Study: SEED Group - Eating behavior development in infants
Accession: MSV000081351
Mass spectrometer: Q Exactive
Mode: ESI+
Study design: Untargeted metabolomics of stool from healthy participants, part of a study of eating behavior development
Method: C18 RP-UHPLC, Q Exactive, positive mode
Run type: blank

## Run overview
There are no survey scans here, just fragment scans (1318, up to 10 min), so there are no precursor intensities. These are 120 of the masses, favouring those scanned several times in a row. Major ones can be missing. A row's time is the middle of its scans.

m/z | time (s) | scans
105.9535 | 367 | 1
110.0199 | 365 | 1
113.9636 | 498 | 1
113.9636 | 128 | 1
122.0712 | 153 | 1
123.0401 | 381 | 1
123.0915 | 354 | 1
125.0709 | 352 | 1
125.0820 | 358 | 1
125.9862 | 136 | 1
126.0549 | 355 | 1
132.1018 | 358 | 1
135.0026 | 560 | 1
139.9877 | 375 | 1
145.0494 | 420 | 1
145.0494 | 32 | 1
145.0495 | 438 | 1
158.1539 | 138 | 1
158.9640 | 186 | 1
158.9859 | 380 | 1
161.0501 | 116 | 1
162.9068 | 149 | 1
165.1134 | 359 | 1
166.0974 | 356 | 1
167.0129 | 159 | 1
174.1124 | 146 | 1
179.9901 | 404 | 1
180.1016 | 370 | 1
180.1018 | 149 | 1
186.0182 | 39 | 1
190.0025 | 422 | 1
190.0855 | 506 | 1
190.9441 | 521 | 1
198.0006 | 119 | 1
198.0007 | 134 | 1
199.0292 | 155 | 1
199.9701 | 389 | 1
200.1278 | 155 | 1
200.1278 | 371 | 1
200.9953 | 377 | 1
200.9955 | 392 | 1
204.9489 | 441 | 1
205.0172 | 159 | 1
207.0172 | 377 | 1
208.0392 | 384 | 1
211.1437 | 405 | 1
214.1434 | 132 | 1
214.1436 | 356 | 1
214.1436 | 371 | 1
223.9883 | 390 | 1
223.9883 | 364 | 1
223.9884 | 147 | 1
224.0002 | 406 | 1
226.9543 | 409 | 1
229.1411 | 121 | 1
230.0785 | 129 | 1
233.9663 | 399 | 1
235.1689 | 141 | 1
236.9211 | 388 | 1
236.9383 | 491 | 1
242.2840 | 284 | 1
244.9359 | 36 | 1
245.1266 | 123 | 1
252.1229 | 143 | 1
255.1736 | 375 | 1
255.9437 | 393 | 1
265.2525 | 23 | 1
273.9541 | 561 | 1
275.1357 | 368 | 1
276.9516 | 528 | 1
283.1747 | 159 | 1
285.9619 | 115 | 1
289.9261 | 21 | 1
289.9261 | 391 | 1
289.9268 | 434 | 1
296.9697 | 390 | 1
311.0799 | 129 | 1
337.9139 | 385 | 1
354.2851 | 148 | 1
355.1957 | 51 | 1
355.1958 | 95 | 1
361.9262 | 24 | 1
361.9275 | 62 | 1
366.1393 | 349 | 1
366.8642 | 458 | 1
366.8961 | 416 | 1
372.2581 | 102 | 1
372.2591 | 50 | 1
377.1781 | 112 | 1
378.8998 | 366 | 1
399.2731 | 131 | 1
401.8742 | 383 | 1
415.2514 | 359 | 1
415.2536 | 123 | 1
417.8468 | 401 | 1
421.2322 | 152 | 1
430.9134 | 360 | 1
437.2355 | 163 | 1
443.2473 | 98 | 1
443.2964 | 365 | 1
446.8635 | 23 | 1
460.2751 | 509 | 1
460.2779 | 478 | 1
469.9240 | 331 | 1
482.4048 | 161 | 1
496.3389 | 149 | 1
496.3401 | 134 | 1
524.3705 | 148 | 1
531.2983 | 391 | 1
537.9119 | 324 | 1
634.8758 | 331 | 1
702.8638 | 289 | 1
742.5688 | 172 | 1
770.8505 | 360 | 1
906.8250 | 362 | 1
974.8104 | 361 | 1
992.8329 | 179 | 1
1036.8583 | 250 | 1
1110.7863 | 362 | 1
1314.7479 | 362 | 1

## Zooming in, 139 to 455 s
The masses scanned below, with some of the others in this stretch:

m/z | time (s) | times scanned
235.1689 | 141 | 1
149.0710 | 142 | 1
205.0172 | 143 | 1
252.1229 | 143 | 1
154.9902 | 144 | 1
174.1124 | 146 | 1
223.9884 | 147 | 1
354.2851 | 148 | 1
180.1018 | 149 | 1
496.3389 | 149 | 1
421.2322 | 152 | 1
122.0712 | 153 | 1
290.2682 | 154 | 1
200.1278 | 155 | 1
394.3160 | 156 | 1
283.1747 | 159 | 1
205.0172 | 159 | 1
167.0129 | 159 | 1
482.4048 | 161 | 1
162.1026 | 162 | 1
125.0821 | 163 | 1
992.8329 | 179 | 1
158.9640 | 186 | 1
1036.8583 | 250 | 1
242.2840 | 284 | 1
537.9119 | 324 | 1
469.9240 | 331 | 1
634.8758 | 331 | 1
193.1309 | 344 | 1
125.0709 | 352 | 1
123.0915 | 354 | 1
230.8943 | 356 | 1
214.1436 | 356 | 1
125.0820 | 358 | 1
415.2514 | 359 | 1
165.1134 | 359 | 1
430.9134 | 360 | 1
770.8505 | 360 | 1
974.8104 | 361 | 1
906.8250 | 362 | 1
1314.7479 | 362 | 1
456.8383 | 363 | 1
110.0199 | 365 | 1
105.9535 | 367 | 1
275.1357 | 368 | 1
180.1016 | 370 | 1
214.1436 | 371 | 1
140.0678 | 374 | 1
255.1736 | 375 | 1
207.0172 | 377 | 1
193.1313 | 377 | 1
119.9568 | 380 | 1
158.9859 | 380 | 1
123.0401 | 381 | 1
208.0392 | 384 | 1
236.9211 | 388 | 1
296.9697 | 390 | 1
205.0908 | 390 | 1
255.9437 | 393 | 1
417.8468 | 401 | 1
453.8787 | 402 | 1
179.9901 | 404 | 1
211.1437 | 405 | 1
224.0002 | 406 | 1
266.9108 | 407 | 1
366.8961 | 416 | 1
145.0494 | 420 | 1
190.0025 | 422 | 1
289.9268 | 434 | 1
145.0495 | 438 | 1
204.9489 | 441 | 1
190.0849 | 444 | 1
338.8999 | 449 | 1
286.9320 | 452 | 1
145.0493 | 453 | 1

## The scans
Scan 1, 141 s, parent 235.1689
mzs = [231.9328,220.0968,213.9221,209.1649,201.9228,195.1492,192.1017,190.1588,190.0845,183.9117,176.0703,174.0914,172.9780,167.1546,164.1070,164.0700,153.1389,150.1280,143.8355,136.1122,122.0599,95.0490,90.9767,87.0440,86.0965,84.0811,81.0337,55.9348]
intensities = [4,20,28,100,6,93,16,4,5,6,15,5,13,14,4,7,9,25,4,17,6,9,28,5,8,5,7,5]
Ion formula C15H23O2+; adduct and structure open. A better scan would help confirm this. Some main peaks are unassigned, so the spectrum may be mixed.

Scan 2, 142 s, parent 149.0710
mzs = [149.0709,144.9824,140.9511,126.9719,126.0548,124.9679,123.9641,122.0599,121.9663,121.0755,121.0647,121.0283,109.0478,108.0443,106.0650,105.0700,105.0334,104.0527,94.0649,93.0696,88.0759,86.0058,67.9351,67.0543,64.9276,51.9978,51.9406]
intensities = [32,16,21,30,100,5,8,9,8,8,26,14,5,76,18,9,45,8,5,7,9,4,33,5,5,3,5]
Tentative composition C8H9N2O+. This spectrum alone may not be enough to confirm it.

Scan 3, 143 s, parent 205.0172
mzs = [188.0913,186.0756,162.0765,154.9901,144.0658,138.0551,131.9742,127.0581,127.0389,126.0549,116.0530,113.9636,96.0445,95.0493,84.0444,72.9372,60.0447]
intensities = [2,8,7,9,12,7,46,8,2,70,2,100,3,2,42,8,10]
Reads as inorganic or metal-containing ion. A better scan would help confirm this.

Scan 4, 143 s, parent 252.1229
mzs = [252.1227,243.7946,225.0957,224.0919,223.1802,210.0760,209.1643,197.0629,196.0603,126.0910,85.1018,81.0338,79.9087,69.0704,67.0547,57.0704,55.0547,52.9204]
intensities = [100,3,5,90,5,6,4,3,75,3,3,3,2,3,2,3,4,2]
[M+H]+ of C13H17NO4; best candidate, uncertain: CCOC(=O)c1cc(C(=O)OCC)c(C)nc1C.
Peak formulas, by exact mass: 55.0547 = C4H7+; 196.0603 = C9H10NO4+ (loss of C4H8); 210.0760 = C10H12NO4+ (loss of C3H6); 224.0919 = C11H14NO4+ (loss of C2H4); 252.1227 = C13H18NO4+ precursor
Ranked candidates for C13H17NO4 [M+H]+: 54% CCOC(=O)c1cc(C(=O)OCC)c(C)nc1C; 46% not listed

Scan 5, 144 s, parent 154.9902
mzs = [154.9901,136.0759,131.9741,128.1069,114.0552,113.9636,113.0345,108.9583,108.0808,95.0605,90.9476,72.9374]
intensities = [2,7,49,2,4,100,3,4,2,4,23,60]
Reads as inorganic or metal-containing ion.

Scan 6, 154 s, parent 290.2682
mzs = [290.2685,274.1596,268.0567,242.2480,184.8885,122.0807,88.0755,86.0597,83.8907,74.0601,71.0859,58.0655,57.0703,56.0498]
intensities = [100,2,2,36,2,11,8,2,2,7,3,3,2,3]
Tentatively N,N-bis(2-hydroxyethyl)dodecan-1-amine oxide, CCCCCCCCCCCC[N+]([O-])(CCO)CCO or a related isomer (C16H35NO3, [M+H]+). Likely class: Organonitrogen compounds.
Peak formulas, by exact mass: 56.0498 = C3H6N+; 57.0703 = C4H9+; 58.0655 = C3H8N+; 71.0859 = C5H11+; 74.0601 = C3H8NO+; 86.0597 = C4H8NO+; 88.0755 = C4H10NO+; 122.0807 = C4H12NO3+; 242.2480 = C15H32NO+ (loss of CH4O2); 290.2685 = C16H36NO3+ precursor
Ranked candidates for C16H35NO3 [M+H]+: 30% N,N-bis(2-hydroxyethyl)dodecan-1-amine oxide, CCCCCCCCCCCC[N+]([O-])(CCO)CCO; 70% not listed

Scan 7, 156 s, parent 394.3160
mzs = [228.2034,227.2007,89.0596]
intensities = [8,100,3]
Ion C20H44NO6+, likely [M+NH4]+ of C20H40O6; structure open. Some main peaks are unassigned, so the spectrum may be mixed.

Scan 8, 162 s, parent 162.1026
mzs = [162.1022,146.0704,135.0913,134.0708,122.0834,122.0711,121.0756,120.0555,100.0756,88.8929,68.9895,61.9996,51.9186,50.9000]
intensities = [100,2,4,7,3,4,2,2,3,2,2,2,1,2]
Tentative composition C9H12N3+.
Peak formulas, by exact mass: 120.0555 = C6H6N3+ (loss of C3H6); 121.0756 = C7H9N2+ (loss of C2H3N); 122.0711 = C6H8N3+ (loss of C3H4); 122.0834 = C7H10N2+•; 134.0708 = C7H8N3+ (loss of C2H4); 135.0913 = C8H11N2+ (loss of HCN); 146.0704 = C8H8N3+ (loss of CH4); 162.1022 = C9H12N3+ precursor

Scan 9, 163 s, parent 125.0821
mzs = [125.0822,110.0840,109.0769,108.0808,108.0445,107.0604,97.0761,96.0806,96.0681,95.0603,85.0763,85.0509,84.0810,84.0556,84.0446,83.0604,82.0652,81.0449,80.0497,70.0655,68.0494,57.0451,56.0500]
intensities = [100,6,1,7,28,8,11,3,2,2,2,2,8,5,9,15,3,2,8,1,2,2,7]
Ion C5H9N4+, likely [M+H]+ of C5H8N4; structure open.

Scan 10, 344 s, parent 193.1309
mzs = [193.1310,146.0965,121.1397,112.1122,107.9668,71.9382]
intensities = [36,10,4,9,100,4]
Ion formula C9H18N2NaO+; adduct and structure open. This ion alone may not settle the call. Some main peaks are unassigned, so the spectrum may be mixed.

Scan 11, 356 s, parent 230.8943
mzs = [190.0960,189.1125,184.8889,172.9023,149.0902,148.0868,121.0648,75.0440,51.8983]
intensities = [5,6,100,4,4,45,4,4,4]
Precursor loses CH2O2 to 184.8889. No confident formula. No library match.

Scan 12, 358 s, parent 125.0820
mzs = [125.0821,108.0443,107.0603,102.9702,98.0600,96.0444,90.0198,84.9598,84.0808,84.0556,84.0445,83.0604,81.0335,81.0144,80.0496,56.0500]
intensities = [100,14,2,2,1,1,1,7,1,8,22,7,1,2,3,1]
Tentative composition C5H9N4+.

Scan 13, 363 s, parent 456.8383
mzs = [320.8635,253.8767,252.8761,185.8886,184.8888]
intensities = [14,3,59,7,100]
Reads as inorganic or metal-containing ion.

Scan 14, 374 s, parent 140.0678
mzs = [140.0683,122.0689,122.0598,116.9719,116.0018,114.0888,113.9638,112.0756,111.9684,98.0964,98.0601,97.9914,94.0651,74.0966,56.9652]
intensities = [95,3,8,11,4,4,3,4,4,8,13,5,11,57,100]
Low-mass fragments fit 98.0601 C5H8NO+. No confident formula. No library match.

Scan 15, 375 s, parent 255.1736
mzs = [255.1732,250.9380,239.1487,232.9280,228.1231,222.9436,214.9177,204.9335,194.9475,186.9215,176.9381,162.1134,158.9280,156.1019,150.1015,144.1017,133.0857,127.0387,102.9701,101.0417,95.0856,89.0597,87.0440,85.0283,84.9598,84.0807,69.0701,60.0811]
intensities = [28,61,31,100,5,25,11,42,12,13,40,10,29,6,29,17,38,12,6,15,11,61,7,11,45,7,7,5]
Low-mass fragments fit 95.0856 C7H11+, 69.0701 C5H9+, 60.0811 C3H10N+. No confident formula. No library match.

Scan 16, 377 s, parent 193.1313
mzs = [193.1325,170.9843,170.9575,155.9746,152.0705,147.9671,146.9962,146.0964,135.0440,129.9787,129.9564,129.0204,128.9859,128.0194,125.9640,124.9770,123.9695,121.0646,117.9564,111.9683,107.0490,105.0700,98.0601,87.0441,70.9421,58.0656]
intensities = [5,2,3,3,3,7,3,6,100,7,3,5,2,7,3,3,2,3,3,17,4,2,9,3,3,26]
Ion formula C9H18N2NaO+; adduct and structure open. This ion alone may not settle the call. Some main peaks are unassigned, so the spectrum may be mixed.

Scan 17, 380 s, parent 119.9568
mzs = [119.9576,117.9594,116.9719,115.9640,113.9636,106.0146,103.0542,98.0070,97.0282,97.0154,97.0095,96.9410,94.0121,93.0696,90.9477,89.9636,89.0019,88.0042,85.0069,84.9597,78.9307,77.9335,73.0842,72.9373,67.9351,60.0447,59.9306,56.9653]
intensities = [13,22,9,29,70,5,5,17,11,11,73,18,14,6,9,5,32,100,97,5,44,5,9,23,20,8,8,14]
No confident formula. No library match.

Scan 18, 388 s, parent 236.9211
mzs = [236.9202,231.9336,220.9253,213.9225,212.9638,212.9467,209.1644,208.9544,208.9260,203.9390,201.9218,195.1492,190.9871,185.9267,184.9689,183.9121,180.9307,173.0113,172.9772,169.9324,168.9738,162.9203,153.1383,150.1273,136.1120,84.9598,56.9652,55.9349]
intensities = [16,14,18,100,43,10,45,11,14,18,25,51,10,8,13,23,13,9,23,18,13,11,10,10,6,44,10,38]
Reads as inorganic or metal-containing ion.

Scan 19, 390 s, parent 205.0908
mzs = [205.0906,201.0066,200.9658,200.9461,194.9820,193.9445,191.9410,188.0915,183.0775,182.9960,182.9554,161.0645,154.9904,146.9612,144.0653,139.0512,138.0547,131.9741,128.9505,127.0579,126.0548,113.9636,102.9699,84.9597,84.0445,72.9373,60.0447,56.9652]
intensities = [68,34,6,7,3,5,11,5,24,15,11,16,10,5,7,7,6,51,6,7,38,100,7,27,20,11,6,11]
Tentative composition C8H14NO5+. What was isolated is the M+1 isotope of that ion.

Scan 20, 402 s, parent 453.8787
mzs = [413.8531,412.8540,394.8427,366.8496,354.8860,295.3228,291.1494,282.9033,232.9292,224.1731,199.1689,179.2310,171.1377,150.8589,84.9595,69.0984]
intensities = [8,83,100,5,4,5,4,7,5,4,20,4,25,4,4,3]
Reads as inorganic or metal-containing ion.

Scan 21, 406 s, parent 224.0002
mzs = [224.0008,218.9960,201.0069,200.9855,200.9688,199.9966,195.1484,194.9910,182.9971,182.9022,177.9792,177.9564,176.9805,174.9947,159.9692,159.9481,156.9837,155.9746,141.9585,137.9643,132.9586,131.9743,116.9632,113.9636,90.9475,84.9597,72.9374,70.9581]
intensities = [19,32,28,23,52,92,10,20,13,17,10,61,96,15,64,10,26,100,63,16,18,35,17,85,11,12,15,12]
Reads as inorganic or metal-containing ion.

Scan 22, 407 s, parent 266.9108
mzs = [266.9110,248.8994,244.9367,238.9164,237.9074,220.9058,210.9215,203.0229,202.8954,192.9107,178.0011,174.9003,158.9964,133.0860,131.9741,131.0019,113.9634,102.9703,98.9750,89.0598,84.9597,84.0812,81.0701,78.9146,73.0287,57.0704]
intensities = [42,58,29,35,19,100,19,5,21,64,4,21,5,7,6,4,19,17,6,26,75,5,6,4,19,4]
Tentative composition C4H5BrNaO7+.
Peak formulas, by exact mass: 174.9003 = C2HBrNaO3+ (loss of C2H4O4); 192.9107 = C2H3BrNaO4+ (loss of C2H2O3); 202.8954 = C3HBrNaO4+ (loss of CH2O2 + H2O); 210.9215 = C2H5BrNaO5+ (loss of C2O2); 220.9058 = C3H3BrNaO5+ (loss of CH2O2); 238.9164 = C3H5BrNaO6+ (loss of CO); 266.9110 = C4H5BrNaO7+ precursor

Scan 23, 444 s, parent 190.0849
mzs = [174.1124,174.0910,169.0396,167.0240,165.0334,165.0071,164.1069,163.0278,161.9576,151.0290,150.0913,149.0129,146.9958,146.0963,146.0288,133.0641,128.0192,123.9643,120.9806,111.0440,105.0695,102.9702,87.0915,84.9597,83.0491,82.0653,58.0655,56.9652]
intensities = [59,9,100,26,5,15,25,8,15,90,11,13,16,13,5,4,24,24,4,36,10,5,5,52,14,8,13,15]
Precursor loses CO2 to 146.0963. Low-mass fragments fit 150.0913 C9H12NO+, 146.0963 C10H12N+, 111.0440 C6H7O2+, 105.0695 C8H9+, 83.0491 C5H7O+, 82.0653 C5H8N+, 58.0655 C3H8N+. No confident formula. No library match.

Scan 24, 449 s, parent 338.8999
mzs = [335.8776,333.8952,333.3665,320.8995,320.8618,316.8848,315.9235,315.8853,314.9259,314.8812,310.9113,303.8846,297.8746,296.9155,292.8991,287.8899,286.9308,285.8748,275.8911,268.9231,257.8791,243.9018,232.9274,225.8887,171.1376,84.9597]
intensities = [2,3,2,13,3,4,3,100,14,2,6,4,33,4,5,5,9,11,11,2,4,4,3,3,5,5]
Reads as inorganic or metal-containing ion.

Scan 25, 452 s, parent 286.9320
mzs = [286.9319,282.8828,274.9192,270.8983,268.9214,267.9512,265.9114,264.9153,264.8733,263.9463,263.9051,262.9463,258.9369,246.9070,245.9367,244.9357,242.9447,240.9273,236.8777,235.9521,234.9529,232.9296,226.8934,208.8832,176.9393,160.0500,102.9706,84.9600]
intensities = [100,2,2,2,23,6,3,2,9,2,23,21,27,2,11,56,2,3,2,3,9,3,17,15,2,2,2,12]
Reads as inorganic or metal-containing ion.

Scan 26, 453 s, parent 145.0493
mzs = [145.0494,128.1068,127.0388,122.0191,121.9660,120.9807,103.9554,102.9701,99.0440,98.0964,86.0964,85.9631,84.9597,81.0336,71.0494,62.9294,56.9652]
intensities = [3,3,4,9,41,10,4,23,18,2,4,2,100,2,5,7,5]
Tentative composition C6H9O4+. Some main peaks are unassigned, so the spectrum may be mixed.

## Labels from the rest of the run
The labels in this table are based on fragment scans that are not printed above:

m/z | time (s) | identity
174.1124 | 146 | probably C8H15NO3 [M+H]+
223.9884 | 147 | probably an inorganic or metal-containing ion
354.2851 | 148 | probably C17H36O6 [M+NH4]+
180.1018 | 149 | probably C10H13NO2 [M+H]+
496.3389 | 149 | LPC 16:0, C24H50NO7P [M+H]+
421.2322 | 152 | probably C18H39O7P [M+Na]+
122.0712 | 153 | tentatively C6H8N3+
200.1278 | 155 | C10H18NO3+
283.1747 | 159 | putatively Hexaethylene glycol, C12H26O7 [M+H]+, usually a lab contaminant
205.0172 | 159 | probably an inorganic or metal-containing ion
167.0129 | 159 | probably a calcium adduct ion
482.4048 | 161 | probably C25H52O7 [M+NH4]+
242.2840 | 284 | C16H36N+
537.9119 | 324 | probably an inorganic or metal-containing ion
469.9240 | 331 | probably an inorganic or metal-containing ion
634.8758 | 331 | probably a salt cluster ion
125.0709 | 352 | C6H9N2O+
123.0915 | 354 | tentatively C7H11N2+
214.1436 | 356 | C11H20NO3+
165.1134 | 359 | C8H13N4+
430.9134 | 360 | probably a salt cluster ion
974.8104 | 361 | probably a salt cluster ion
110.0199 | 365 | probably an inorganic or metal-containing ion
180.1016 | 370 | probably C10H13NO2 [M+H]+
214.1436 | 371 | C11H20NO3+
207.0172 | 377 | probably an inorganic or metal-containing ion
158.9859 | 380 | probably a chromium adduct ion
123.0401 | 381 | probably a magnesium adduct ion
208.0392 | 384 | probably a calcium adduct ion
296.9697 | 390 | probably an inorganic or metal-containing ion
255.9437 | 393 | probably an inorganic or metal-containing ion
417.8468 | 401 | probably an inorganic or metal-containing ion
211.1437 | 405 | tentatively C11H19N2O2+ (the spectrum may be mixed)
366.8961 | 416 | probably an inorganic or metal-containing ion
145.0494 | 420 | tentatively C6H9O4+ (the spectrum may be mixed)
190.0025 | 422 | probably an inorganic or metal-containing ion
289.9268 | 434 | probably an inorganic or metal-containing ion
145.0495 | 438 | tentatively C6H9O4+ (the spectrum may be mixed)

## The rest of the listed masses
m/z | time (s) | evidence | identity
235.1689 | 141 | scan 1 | probably C15H23O2+ (the spectrum may be mixed)
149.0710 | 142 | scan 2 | tentatively C8H9N2O+
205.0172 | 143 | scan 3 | probably an inorganic or metal-containing ion
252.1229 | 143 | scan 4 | tentatively CCOC(=O)c1cc(C(=O)OCC)c(C)nc1C, C13H17NO4 [M+H]+
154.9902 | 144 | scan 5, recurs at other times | probably an inorganic or metal-containing ion (perhaps background, or a peak's tail)
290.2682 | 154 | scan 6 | tentatively N,N-bis(2-hydroxyethyl)dodecan-1-amine oxide or an isomer, C16H35NO3 [M+H]+, usually a lab contaminant
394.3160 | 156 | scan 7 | probably C20H40O6 [M+NH4]+ (the spectrum may be mixed)
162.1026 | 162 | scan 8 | tentatively C9H12N3+
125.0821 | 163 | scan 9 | probably C5H8N4 [M+H]+
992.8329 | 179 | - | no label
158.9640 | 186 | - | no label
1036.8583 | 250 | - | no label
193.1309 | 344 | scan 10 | probably C9H18N2NaO+ (the spectrum may be mixed)
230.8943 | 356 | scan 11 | no label
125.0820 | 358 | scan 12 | tentatively C5H9N4+
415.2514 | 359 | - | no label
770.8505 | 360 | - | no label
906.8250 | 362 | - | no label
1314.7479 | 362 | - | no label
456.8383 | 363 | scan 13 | probably an inorganic or metal-containing ion
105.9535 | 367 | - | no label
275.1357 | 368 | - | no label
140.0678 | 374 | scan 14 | no label
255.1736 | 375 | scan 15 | no label
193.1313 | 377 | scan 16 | probably C9H18N2NaO+ (the spectrum may be mixed)
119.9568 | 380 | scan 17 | no label
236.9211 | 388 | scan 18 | probably an inorganic or metal-containing ion
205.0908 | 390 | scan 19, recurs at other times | perhaps an isotope peak of C8H14NO5+ (perhaps background, or a peak's tail)
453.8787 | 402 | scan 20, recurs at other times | probably an inorganic or metal-containing ion (perhaps background, or a peak's tail)
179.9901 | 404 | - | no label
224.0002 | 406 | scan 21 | probably an inorganic or metal-containing ion
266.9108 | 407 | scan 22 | tentatively C4H5BrNaO7+
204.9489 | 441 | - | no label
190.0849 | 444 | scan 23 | no label
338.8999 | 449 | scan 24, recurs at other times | probably an inorganic or metal-containing ion (perhaps background, or a peak's tail)
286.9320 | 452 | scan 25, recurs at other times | probably an inorganic or metal-containing ion (perhaps background, or a peak's tail)
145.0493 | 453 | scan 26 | tentatively C6H9O4+ (the spectrum may be mixed)